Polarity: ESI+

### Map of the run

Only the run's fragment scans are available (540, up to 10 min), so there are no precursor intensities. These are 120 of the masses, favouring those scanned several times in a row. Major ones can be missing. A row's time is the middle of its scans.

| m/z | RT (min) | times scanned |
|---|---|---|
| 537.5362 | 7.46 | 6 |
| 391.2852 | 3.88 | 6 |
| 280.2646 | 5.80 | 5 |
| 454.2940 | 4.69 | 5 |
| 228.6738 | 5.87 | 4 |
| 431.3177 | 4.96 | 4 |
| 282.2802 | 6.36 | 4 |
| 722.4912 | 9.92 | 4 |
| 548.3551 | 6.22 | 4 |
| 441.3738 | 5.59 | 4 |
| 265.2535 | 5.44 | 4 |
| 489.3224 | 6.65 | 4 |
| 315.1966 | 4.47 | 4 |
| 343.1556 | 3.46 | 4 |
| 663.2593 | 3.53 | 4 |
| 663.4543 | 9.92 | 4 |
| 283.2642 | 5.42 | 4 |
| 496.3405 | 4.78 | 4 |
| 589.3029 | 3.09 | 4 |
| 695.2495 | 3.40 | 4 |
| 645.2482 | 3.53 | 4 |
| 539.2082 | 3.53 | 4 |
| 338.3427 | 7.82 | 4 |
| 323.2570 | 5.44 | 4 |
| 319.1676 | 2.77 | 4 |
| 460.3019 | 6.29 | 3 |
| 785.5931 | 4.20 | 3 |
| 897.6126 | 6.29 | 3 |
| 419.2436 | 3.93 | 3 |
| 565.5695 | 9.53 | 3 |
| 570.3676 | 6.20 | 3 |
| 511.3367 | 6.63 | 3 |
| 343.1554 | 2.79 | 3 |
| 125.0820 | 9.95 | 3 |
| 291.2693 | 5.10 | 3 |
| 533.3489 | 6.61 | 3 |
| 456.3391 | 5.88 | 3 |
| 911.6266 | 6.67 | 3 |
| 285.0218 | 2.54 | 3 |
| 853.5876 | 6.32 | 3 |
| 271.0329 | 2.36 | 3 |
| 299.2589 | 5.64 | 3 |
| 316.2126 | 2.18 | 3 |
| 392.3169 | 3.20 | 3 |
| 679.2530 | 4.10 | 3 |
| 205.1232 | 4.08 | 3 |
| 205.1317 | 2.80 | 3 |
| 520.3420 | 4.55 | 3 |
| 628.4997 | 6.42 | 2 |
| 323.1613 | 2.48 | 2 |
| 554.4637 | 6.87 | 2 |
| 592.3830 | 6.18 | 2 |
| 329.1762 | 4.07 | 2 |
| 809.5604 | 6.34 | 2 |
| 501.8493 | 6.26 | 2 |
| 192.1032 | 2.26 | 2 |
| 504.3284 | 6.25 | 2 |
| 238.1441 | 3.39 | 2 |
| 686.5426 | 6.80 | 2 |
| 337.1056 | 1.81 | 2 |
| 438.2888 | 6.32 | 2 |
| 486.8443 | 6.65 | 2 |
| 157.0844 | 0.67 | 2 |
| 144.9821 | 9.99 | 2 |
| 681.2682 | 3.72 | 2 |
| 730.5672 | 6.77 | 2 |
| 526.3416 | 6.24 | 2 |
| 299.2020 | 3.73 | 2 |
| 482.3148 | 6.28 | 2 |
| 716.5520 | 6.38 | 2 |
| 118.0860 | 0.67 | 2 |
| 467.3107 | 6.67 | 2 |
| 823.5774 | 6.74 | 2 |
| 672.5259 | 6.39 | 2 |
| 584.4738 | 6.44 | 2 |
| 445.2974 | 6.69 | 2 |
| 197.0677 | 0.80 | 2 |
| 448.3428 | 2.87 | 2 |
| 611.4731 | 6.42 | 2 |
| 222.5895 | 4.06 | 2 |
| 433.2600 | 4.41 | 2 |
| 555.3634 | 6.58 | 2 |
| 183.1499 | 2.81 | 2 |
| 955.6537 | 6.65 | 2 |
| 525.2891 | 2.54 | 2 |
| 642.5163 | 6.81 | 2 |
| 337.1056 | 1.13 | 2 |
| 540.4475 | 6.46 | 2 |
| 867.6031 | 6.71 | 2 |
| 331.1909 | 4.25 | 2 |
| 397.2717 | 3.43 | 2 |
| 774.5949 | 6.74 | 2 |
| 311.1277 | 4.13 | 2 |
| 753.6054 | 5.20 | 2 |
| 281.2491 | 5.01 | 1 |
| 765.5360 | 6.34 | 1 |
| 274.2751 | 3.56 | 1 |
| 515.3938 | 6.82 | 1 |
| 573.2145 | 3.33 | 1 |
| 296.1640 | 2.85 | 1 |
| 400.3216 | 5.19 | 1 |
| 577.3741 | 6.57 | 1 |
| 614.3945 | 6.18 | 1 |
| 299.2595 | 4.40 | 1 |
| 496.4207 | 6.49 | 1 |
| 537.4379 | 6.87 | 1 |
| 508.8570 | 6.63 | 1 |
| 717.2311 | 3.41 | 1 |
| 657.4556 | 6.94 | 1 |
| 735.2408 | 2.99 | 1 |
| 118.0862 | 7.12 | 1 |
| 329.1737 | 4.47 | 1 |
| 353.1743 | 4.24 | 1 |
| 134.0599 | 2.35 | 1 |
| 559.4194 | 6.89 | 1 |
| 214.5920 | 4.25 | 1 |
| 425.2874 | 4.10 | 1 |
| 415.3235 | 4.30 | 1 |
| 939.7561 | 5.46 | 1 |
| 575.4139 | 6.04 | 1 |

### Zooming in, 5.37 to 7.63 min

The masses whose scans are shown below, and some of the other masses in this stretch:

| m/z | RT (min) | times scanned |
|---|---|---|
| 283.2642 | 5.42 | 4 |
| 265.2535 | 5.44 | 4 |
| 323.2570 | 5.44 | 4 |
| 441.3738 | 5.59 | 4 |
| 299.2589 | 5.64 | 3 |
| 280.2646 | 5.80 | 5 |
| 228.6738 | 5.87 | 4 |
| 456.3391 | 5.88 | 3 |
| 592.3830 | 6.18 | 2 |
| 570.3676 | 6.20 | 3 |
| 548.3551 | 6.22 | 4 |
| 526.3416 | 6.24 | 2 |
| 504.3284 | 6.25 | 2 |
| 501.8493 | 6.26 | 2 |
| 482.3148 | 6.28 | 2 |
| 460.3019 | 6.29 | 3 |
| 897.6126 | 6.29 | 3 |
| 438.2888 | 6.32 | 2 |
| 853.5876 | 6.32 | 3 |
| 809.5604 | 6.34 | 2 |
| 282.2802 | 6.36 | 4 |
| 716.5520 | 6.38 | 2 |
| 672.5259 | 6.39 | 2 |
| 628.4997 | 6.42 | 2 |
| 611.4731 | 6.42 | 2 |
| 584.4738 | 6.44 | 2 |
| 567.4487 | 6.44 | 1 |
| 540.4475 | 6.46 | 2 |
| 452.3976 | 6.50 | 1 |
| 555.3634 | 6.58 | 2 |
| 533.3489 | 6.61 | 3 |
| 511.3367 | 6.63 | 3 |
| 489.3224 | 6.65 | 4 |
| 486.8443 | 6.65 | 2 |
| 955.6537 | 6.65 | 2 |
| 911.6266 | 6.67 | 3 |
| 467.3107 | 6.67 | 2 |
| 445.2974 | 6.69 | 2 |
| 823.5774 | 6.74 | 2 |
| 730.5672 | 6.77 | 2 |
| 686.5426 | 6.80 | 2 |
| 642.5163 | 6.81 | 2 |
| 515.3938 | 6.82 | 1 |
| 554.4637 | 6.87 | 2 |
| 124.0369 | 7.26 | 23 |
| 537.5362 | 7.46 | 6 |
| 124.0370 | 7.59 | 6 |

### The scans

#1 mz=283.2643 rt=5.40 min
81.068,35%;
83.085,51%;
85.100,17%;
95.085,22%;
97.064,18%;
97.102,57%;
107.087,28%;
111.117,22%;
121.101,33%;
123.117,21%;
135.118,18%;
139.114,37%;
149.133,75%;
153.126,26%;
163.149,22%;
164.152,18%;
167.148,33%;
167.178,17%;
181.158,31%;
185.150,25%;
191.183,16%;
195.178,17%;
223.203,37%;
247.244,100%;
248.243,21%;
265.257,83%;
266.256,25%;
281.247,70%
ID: Ion formula C18H35O2+; adduct and structure open.

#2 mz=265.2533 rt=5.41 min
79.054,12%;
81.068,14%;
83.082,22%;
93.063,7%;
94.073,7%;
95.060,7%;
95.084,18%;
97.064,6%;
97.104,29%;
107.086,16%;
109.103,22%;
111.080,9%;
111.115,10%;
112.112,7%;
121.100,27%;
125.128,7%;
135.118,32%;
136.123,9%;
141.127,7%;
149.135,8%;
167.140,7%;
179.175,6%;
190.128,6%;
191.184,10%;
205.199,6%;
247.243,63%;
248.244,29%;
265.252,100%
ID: Ion formula C18H33O+; adduct and structure open. A better scan would help confirm this.

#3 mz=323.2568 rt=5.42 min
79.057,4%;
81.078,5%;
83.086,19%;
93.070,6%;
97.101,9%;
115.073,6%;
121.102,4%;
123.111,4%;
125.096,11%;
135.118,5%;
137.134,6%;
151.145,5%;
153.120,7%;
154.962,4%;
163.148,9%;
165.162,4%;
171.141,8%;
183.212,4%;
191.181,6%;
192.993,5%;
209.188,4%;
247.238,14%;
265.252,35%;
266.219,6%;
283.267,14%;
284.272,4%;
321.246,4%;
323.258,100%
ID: Ion formula probably C20H35O3+.

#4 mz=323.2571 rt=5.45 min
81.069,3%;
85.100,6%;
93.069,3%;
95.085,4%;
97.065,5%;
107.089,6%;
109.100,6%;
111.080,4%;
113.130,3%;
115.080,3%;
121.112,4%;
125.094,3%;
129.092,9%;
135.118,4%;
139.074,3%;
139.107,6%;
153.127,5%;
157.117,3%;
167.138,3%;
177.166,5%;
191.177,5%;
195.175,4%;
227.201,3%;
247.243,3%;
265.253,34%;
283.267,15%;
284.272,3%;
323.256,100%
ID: Ion formula probably C20H35O3+. Confidence 0.74.
Candidates for C20H34O3 [M+H]+, with the chance of each: oxiren-2-yl (Z)-octadec-9-enoate, CCCCCCCCC=CCCCCCCCC(=O)OC1=CO1, p=16%; CC(=CCOC(=O)C(C)(C)C)CCC=C(C)CCC1OC1(C)C, p=4%; C=CC(C)(O)CC(O)C=C(C)CC(O)C=C(C)CCC=C(C)C, p=3%; none of these, p=77%
Assigned peaks: 85.100 C6H13+; 93.069 C7H9+; 95.085 C7H11+; 97.065 C6H9O+; 109.100 C8H13+; 111.080 C7H11O+; 129.092 C7H13O2+ loss of C13H22O; 153.127 C10H17O+ loss of C10H18O2; 195.175 C13H23O+ loss of C7H12O2; 227.201 C14H27O2+ loss of C6H8O; 247.243 C18H31+ loss of C2H4O3; 265.253 C18H33O+ loss of C2H2O2; 323.256 C20H35O3+ (precursor)

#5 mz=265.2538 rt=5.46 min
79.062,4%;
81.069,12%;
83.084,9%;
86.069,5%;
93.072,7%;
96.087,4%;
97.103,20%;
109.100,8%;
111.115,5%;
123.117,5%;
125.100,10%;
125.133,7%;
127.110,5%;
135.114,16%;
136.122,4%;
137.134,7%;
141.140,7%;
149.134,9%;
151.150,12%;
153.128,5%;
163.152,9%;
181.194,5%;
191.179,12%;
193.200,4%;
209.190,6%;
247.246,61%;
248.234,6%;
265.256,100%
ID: Fragments with one fitting formula: 153.128 C10H17O+, 125.133 C9H17+, 123.117 C9H15+, 81.069 C6H9+.

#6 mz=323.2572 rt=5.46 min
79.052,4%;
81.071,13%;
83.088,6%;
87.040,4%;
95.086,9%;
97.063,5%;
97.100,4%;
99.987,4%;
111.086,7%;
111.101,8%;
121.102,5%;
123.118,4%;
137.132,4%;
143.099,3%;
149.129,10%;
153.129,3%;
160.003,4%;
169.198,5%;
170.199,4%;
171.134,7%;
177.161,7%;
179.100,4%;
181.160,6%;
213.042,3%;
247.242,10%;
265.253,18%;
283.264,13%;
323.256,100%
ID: Ion formula probably C20H35O3+.

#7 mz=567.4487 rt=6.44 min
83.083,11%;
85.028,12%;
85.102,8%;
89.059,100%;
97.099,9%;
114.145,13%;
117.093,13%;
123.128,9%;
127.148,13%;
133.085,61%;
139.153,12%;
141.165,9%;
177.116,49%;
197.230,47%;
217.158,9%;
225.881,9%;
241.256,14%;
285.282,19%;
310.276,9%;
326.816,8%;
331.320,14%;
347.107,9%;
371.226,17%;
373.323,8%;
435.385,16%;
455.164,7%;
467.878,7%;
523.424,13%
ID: Ion formula probably C30H63O9+. Confidence 0.56.
Candidates for C30H62O9 [M+H]+, with the chance of each: CCCCCCCCCCCCCCOCCOCCOCCOCCOCCOCCOCCOCCO, p=40%; none of these, p=60%
Assigned peaks: 85.028 C4H5O2+; 85.102 C6H13+; 89.059 C4H9O2+; 127.148 C9H19+; 133.085 C6H13O3+; 217.158 C15H21O+; 331.320 C20H43O3+; 371.226 C16H35O9+ loss of C14H28; 435.385 C28H51O3+

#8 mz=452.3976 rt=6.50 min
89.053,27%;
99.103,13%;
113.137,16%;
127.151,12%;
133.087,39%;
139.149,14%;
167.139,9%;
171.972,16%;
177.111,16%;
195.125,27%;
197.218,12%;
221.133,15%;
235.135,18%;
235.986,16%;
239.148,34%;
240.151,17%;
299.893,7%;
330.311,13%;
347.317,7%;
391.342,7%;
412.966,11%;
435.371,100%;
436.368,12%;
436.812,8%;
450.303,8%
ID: Mass differences fit NH3 to 435.371. Fragments with one fitting formula: 139.149 C10H19+, 133.087 C6H13O3+. Commonly read as 133.087 (polyethylene glycol unit), though other structures fit.

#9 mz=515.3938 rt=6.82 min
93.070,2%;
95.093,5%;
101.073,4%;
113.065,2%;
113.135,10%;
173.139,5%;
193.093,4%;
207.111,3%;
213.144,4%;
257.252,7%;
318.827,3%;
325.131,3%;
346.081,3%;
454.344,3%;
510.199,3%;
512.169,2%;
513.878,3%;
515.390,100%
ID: Ion formula probably C27H56NaO7+. This ion alone may not settle the call.

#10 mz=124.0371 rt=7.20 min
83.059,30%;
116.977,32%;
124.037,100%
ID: Ion formula probably C4H7NNaO2+. A better scan would help confirm this.

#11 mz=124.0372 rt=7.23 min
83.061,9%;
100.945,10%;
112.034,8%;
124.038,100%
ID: Ion formula probably C4H7NNaO2+. A better scan would help confirm this.

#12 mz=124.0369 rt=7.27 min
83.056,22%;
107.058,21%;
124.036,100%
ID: Ion formula probably C4H7NNaO2+. A better scan would help confirm this.

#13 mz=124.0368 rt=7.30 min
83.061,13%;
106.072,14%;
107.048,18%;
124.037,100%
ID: Ion formula probably C4H7NNaO2+. A better scan would help confirm this.

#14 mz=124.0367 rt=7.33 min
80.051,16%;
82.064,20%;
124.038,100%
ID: Ion formula probably C4H7NNaO2+. A better scan would help confirm this.

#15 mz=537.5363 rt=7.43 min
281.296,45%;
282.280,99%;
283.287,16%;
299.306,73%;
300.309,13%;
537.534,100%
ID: Tentatively N-[2-(hexadecanoylamino)ethyl]hexadecanamide, CCCCCCCCCCCCCCCC(=O)NCCNC(=O)CCCCCCCCCCCCCCC or a related isomer (C34H68N2O2, [M+H]+). Confidence 0.66. Class: Fatty Acyls.
Assigned peaks: 281.296 C18H37N2+; 282.280 C18H36NO+; 299.306 C18H39N2O+; 537.534 C34H69N2O2+ (precursor)

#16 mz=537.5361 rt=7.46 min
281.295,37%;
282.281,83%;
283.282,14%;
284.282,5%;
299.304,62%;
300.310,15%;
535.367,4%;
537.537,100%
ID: Ion formula C34H69N2O2+; adduct and structure open. A better scan would help confirm this.

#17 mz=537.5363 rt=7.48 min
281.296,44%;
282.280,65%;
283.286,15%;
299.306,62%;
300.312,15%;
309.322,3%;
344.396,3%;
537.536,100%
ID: Tentatively N-[2-(hexadecanoylamino)ethyl]hexadecanamide, CCCCCCCCCCCCCCCC(=O)NCCNC(=O)CCCCCCCCCCCCCCC or a related isomer (C34H68N2O2, [M+H]+). Confidence 0.65. Class: Fatty Acyls.
Assigned peaks: 281.296 C18H37N2+; 282.280 C18H36NO+; 299.306 C18H39N2O+; 537.536 C34H69N2O2+ (precursor)

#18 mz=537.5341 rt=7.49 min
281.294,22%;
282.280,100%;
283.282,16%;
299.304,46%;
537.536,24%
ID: Tentatively N-[2-(hexadecanoylamino)ethyl]hexadecanamide, CCCCCCCCCCCCCCCC(=O)NCCNC(=O)CCCCCCCCCCCCCCC or a related isomer (C34H68N2O2, [M+H]+). Confidence 0.67. Class: Fatty Acyls.
Assigned peaks: 281.294 C18H37N2+; 282.280 C18H36NO+; 299.304 C18H39N2O+; 537.536 C34H69N2O2+ (precursor)

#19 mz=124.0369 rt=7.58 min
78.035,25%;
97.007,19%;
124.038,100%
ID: Ion formula probably C4H7NNaO2+. A better scan would help confirm this.

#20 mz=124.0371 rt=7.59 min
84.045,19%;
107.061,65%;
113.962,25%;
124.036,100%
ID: Ion formula probably C4H7NNaO2+. A better scan would help confirm this.

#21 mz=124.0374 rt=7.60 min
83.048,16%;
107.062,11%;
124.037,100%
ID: Ion formula probably C4H7NNaO2+. A better scan would help confirm this.

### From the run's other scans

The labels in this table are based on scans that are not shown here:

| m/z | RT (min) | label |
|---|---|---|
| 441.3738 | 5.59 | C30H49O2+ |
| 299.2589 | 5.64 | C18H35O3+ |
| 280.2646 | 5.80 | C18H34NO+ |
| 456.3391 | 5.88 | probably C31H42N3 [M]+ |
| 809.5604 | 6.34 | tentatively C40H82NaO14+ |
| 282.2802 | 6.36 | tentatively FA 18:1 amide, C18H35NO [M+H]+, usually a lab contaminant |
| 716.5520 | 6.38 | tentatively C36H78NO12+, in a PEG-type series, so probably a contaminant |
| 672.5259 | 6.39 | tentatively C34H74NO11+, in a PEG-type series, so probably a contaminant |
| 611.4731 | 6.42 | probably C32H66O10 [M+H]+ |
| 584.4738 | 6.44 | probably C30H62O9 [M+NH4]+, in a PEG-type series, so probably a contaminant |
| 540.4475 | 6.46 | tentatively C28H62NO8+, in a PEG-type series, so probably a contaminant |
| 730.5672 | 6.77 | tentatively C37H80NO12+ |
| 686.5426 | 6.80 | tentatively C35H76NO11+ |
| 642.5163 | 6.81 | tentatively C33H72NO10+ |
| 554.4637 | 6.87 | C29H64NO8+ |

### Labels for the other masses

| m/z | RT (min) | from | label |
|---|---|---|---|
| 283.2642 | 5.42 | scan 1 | probably C18H35O2+ |
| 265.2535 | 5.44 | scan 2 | probably C18H33O+ |
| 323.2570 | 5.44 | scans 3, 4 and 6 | tentatively C20H35O3+ |
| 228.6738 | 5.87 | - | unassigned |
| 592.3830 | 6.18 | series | likely an ethoxylated polymer, in a series with steps of C2H4O |
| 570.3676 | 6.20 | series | likely an ethoxylated polymer, in a series with steps of C2H4O |
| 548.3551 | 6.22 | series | likely an ethoxylated polymer, in a series with steps of C2H4O |
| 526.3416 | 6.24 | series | likely an ethoxylated polymer, in a series with steps of C2H4O |
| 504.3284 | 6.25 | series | likely an ethoxylated polymer, in a series with steps of C2H4O |
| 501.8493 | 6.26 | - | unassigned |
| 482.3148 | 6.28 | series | likely an ethoxylated polymer, in a series with steps of C2H4O |
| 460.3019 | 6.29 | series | likely an ethoxylated polymer, in a series with steps of C2H4O |
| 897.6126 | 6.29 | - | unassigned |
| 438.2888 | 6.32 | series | likely an ethoxylated polymer, in a series with steps of C2H4O |
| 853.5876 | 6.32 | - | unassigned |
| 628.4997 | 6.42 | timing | probably [M+NH4]+ of the molecule that gives 611.4731 (C32H66O10) |
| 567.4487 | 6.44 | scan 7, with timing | probably [M+H]+ of the molecule that gives 584.4738 (C30H62O9), in a PEG-type series, so probably a contaminant |
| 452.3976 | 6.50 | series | likely an ethoxylated polymer, in a series with steps of C2H4O |
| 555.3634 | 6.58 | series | likely an ethoxylated polymer, in a series with steps of C2H4O |
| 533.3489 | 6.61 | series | likely an ethoxylated polymer, in a series with steps of C2H4O |
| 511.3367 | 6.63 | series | likely an ethoxylated polymer, in a series with steps of C2H4O |
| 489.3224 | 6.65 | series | likely an ethoxylated polymer, in a series with steps of C2H4O |
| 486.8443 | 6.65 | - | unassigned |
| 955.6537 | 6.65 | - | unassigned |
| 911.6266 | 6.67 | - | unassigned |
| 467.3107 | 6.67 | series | likely an ethoxylated polymer, in a series with steps of C2H4O |
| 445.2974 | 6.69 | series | likely an ethoxylated polymer, in a series with steps of C2H4O |
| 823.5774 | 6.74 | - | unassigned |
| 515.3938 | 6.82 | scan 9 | tentatively C27H56NaO7+ |
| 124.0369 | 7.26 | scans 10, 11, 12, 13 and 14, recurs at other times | tentatively C4H7NNaO2+ (perhaps background, or a peak's tail) |
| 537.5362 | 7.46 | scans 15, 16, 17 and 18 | tentatively N-[2-(hexadecanoylamino)ethyl]hexadecanamide or an isomer, C34H68N2O2 [M+H]+, usually a lab contaminant |
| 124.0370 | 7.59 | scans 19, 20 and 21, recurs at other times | tentatively C4H7NNaO2+ (perhaps background, or a peak's tail) |

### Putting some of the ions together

- At 6.42 min, 2 masses probably come from one molecule, C32H66O10: 611.4731 [M+H]+ and 628.4997 [M+NH4]+.
- At 6.44 min, 2 masses probably come from one molecule, C30H62O9, in a PEG-type series, so probably a contaminant: 584.4738 [M+NH4]+ and 567.4487 [M+H]+.